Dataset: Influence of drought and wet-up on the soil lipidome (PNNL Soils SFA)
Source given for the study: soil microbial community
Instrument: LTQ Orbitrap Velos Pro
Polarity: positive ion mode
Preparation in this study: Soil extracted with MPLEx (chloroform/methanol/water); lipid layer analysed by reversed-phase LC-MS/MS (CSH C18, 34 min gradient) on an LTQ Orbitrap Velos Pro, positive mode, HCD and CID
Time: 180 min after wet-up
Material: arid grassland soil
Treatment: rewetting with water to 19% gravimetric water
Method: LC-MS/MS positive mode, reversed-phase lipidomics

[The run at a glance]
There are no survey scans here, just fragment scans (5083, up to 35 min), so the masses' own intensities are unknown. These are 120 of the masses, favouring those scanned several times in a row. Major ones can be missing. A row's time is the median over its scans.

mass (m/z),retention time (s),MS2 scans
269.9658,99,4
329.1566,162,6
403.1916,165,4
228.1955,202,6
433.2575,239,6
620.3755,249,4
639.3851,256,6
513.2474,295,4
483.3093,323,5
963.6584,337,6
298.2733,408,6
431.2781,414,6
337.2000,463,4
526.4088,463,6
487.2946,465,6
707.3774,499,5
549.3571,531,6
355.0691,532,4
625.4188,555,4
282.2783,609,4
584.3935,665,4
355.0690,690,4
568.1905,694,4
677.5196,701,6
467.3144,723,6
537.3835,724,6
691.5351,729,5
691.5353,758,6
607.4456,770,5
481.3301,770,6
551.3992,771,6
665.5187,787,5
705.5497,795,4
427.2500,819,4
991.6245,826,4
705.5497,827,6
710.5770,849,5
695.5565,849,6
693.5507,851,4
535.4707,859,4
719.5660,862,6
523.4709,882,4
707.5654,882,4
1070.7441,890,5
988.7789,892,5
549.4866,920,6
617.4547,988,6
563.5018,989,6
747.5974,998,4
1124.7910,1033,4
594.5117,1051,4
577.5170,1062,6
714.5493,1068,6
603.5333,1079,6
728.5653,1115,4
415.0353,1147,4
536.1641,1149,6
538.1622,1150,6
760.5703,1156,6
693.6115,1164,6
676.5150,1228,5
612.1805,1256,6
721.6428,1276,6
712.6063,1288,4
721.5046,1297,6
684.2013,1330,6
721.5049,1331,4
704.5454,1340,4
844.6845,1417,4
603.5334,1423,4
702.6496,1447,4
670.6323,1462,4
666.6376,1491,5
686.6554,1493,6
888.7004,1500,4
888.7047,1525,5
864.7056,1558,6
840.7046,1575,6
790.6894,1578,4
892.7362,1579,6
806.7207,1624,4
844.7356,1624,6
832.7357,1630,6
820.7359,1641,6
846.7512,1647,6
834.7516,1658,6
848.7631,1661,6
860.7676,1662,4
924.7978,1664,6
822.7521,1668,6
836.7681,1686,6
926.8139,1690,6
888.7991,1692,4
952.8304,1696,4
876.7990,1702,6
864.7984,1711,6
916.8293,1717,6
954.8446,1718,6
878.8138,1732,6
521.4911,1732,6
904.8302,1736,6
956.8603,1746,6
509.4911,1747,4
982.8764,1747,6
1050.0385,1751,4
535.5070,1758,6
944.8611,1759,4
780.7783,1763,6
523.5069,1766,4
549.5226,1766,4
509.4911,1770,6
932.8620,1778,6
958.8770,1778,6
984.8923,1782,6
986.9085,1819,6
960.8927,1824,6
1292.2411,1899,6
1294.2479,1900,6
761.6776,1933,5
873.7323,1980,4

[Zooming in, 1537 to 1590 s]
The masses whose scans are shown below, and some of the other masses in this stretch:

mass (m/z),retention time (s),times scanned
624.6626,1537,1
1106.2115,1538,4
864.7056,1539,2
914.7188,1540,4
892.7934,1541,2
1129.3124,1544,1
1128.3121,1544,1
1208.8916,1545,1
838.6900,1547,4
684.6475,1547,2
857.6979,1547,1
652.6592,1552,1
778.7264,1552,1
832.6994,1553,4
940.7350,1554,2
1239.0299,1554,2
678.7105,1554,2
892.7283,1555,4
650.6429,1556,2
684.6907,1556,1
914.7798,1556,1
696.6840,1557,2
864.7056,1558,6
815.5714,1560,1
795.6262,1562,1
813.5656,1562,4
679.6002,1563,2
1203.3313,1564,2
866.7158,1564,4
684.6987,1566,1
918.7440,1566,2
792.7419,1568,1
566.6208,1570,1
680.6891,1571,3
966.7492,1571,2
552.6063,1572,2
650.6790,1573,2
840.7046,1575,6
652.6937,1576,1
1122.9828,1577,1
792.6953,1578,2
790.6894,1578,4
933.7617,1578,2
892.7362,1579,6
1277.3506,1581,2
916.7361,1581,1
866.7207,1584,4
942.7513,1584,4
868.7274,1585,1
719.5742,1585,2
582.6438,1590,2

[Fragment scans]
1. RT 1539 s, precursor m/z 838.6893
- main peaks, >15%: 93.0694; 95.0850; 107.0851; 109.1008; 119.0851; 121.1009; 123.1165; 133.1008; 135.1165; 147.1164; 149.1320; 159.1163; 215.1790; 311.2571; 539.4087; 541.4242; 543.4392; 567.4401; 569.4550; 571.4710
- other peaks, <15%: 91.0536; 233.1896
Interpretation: triacylglycerol; TG 50:7; C53H88O6; [M+NH4]+. Only the total of carbons and double bonds is known.
Annotated peaks:
91.0536 C7H7+
93.0694 C7H9+
95.0850 C7H11+
107.0851 C8H11+
109.1008 C8H13+
119.0851 C9H11+
121.1009 C9H13+
123.1165 C9H15+
133.1008 C10H13+
135.1165 C10H15+
147.1164 C11H15+
149.1320 C11H17+
159.1163 C12H15+
215.1790 C16H23+
233.1896 C16H25O+
311.2571 C19H35O3+
539.4087 C35H55O4+
541.4242 C35H57O4+
543.4392 C35H59O4+
567.4401 C37H59O4+
569.4550 C37H61O4+
571.4710 C37H63O4+

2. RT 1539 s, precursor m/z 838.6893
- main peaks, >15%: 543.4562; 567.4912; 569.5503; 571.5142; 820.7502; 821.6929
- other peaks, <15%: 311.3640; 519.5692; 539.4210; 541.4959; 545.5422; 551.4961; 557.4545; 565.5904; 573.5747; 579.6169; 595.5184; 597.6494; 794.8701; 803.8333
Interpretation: Ion formula probably C53H92NO6+.

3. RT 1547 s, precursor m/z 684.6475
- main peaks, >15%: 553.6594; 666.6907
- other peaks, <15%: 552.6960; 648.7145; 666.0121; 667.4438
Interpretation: Likely inorganic or metal-containing ion. Confidence 0.80.

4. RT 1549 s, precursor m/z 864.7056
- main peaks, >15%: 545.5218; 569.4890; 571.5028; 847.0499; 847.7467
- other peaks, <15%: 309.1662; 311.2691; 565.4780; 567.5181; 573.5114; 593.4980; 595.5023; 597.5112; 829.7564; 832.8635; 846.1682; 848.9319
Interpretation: Ion formula probably C55H94NO6+. Some main peaks are unassigned, so the spectrum may be mixed.

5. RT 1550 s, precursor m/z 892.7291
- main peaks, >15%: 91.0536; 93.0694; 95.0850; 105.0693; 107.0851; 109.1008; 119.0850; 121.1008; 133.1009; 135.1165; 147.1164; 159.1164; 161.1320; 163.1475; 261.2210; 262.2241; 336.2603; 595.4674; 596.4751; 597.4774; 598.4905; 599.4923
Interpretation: Ion formula probably C57H96NO6+. The selected precursor is its M+2 isotope peak. Confidence 0.66.

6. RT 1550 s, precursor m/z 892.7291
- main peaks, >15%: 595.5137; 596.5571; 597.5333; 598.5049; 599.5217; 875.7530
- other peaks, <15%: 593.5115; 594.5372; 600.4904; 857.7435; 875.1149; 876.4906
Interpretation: Ion formula probably C57H96NO6+. The selected precursor is its M+2 isotope peak. Confidence 0.68.

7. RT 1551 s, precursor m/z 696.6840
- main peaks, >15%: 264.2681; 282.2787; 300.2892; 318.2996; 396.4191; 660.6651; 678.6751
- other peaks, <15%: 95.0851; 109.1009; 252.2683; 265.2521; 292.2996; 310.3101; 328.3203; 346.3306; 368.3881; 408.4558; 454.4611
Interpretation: A weak lead: Cer 44:0;O3, C44H89NO4, [M+H]+. Confidence 0.66.
Annotated peaks:
264.2681 C18H34N+
265.2521 C18H33O+
282.2787 C18H36NO+
292.2996 C20H38N+
300.2892 C18H38NO2+
310.3101 C20H40NO+
318.2996 C18H40NO3+
328.3203 C20H42NO2+
396.4191 C26H54NO+
408.4558 C28H58N+
454.4611 C29H60NO2+
660.6651 C44H86NO2+ (2 H2O lost)
678.6751 C44H88NO3+ (H2O lost)

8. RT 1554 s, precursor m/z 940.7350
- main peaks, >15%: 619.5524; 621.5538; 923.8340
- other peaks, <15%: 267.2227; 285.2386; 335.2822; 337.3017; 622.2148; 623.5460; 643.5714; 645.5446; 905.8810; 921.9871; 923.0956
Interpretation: Ion formula probably C61H98NO6+.

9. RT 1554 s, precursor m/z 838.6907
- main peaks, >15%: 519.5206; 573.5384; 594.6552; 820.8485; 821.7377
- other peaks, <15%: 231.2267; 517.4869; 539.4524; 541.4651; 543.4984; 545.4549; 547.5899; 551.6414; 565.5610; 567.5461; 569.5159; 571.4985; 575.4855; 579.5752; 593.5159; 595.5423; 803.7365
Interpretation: Ion formula probably C53H92NO6+.

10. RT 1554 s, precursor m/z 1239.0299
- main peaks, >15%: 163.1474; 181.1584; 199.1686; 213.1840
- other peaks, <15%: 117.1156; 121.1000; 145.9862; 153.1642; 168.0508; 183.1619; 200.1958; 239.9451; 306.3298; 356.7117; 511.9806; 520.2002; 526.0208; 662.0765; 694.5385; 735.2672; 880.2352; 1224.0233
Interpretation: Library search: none. No formula scored well. Low-mass fragments fit 163.1474 C12H19+, 153.1642 C11H21+.

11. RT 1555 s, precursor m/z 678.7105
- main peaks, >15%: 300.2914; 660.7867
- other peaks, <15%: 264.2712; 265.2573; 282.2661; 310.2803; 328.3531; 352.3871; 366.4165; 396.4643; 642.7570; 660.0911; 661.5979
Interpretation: Ion formula probably C45H92NO2+. A better scan would help confirm this.

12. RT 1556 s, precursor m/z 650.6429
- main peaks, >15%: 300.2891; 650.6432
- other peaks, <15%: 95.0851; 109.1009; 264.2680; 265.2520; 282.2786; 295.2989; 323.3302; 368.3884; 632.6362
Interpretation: Ion C42H84NO3+, likely [M+H]+ of C42H83NO3; structure open. Confidence 0.96. Class: Sphingolipids.
Structure candidates for C42H83NO3 [M+H]+, most likely first:
N-tetracosanoyl-3-ketodihydrosphingosine, CCCCCCCCCCCCCCCCCCCCCCCC(=O)NC(CO)C(=O)CCCCCCCCCCCCCCC (0.21)
not listed (0.79)
Annotated peaks:
264.2680 C18H34N+
265.2520 C18H33O+
282.2786 C18H36NO+
300.2891 C18H38NO2+
650.6432 precursor

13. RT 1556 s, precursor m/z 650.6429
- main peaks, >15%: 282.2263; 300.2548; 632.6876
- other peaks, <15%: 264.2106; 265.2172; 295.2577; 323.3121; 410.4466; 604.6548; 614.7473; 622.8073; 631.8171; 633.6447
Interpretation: The ion is C42H84NO3+. A better scan would help confirm this.

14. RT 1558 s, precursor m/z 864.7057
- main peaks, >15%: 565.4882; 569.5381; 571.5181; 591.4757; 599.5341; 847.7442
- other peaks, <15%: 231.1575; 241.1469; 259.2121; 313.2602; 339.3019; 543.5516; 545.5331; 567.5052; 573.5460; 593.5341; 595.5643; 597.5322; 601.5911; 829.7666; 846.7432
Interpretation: Ion formula probably C55H94NO6+.

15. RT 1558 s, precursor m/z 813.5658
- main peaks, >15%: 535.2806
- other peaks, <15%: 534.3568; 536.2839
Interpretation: Ion C53H73N4O3+, likely [M+H]+ of C53H72N4O3; structure open. A better scan would help confirm this. Confidence 0.77.
Structure candidates for C53H72N4O3 [M+H]+, most likely first:
C=CC1=C(C)C2=NC1=CC1=NC(=CC3=C(C)C4=C(O)CC(=C5NC(=C2)C(C)C5CCC(=O)OCC=C(C)CCCC(C)CCCC(C)CCCC(C)C)C4=N3)C(CC)=C1C (0.33)
not listed (0.67)
Annotated peaks:
535.2806 C34H37N3O3+•

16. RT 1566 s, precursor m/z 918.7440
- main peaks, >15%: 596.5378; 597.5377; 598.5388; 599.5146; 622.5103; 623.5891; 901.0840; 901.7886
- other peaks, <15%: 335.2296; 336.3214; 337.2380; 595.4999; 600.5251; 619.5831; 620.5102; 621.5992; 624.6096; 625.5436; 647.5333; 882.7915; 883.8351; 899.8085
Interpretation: Ion formula probably C59H98NO6+. The selected precursor is its M+2 isotope peak.

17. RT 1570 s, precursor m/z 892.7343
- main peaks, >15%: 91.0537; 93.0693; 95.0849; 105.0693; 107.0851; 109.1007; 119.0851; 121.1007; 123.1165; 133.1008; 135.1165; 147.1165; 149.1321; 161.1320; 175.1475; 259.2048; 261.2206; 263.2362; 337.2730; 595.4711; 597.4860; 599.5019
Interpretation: triacylglycerol; TG 54:8; C57H94O6; [M+NH4]+.
Annotated peaks:
91.0537 C7H7+
93.0693 C7H9+
95.0849 C7H11+
105.0693 C8H9+
107.0851 C8H11+
109.1007 C8H13+
119.0851 C9H11+
121.1007 C9H13+
123.1165 C9H15+
133.1008 C10H13+
135.1165 C10H15+
147.1165 C11H15+
149.1321 C11H17+
161.1320 C12H17+
175.1475 C13H19+
259.2048 C18H27O+
261.2206 C18H29O+
263.2362 C18H31O+
337.2730 C21H37O3+
595.4711 C39H63O4+
597.4860 C39H65O4+
599.5019 C39H67O4+

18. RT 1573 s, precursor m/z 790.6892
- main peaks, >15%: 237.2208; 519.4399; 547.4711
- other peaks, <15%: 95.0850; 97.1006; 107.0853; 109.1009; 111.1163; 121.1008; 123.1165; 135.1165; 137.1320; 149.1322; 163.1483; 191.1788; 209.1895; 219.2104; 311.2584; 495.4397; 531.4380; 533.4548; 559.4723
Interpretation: Level 3: TG 46:3 | C49H88O6 | [M+NH4]+. Sum composition; the individual chains are not resolved.
Annotated peaks:
95.0850 C7H11+
97.1006 C7H13+
109.1009 C8H13+
111.1163 C8H15+
121.1008 C9H13+
123.1165 C9H15+
135.1165 C10H15+
137.1320 C10H17+
149.1322 C11H17+
209.1895 C14H25O+
219.2104 C16H27+
237.2208 C16H29O+
495.4397 C31H59O4+
519.4399 C33H59O4+
531.4380 C34H59O4+
533.4548 C34H61O4+
547.4711 C35H63O4+
559.4723 C36H63O4+

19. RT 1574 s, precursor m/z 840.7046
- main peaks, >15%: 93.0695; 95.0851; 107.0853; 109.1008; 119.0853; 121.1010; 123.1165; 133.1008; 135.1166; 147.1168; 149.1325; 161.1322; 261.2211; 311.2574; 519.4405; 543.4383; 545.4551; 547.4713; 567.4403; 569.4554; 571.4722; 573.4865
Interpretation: triacylglycerol; TG 50:6; C53H90O6; [M+NH4]+.
Annotated peaks:
93.0695 C7H9+
95.0851 C7H11+
107.0853 C8H11+
109.1008 C8H13+
119.0853 C9H11+
121.1010 C9H13+
123.1165 C9H15+
133.1008 C10H13+
135.1166 C10H15+
147.1168 C11H15+
149.1325 C11H17+
161.1322 C12H17+
261.2211 C18H29O+
311.2574 C19H35O3+
519.4405 C33H59O4+
543.4383 C35H59O4+
545.4551 C35H61O4+
547.4713 C35H63O4+
567.4403 C37H59O4+
569.4554 C37H61O4+
571.4722 C37H63O4+
573.4865 C37H65O4+

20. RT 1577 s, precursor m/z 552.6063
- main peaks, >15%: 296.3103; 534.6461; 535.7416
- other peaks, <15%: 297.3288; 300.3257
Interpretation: Ion formula probably C37H78NO+.

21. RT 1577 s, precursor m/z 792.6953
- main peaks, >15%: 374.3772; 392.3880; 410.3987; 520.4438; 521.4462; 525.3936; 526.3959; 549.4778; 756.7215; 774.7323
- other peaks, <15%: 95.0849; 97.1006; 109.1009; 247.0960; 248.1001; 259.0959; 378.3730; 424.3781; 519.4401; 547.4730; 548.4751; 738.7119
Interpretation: Ion formula probably C49H92NO6+. The selected precursor is its M+2 isotope peak.

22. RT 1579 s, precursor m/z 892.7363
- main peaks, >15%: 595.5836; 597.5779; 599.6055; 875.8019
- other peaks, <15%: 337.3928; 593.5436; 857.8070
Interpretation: Ion formula probably C57H98NO6+. Some main peaks are unassigned, so the spectrum may be mixed.

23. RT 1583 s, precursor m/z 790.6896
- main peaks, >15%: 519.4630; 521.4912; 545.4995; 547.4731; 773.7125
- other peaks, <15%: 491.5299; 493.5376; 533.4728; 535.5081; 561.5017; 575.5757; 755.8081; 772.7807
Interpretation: Ion formula probably C49H92NO6+. Confidence 0.73.
Annotated peaks:
521.4912 C34H65O3+
547.4731 C35H63O4+

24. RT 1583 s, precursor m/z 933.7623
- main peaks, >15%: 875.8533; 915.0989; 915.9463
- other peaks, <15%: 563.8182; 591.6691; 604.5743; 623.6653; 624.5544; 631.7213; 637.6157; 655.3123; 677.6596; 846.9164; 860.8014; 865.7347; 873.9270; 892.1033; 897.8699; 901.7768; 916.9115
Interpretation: Ion formula probably C59H101N2O6+. Another ion of the same compound would help confirm this. Some main peaks are unassigned, so the spectrum may be mixed.

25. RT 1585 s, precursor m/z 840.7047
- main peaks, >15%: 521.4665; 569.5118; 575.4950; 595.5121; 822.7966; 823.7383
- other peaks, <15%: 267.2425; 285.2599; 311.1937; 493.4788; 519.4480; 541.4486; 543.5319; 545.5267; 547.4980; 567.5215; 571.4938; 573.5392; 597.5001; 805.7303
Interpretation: Ion formula probably C53H94NO6+.

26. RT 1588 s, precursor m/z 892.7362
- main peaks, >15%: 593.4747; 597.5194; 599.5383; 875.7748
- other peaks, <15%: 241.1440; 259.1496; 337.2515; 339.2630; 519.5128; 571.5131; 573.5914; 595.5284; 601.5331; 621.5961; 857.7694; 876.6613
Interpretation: Ion formula probably C57H98NO6+. Confidence 0.77.
Annotated peaks:
593.4747 C36H65O6+
595.5284 C37H71O5+
597.5194 C40H69O3+
599.5383 C40H71O3+
601.5331 C43H69O+

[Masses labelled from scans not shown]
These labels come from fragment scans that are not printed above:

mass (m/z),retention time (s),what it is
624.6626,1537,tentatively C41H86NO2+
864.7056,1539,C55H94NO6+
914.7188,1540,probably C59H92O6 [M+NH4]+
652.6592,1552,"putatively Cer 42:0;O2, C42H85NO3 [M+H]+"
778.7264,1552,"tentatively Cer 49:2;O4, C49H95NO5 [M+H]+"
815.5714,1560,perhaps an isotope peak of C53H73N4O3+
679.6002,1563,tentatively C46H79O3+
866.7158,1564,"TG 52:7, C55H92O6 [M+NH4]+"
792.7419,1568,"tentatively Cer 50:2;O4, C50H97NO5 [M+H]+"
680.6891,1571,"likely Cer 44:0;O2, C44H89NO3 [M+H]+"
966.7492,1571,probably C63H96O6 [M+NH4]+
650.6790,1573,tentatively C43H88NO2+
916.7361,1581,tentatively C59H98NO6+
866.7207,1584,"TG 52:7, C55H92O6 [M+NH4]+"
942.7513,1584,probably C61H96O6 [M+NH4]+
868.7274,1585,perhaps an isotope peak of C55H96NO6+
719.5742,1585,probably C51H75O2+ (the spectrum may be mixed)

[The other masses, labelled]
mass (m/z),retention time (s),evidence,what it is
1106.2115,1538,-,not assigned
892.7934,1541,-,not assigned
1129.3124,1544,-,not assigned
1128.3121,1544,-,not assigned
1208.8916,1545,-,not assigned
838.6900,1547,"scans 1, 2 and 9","TG 50:7, C53H88O6 [M+NH4]+"
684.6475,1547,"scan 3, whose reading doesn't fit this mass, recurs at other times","not assigned (perhaps background, or a peak's tail)"
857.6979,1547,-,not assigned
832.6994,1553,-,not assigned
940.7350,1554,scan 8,tentatively C61H98NO6+
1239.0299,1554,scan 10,not assigned
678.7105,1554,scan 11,tentatively C45H92NO2+
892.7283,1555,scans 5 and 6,perhaps an isotope peak of C57H96NO6+
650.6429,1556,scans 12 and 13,probably C42H83NO3 [M+H]+
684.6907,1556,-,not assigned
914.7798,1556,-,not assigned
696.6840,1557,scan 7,"tentatively Cer 44:0;O3, C44H89NO4 [M+H]+"
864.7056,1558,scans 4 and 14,tentatively C55H94NO6+ (the spectrum may be mixed)
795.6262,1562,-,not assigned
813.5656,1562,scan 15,probably C53H72N4O3 [M+H]+
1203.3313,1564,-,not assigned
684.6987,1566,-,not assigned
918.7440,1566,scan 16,perhaps an isotope peak of C59H98NO6+
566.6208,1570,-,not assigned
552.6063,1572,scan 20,tentatively C37H78NO+
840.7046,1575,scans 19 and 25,"TG 50:6, C53H90O6 [M+NH4]+"
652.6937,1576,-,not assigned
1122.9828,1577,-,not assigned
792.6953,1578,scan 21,perhaps an isotope peak of C49H92NO6+
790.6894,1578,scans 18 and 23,"TG 46:3, C49H88O6 [M+NH4]+"
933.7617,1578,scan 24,tentatively C59H101N2O6+ (the spectrum may be mixed)
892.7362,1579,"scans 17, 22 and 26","TG 54:8, C57H94O6 [M+NH4]+"
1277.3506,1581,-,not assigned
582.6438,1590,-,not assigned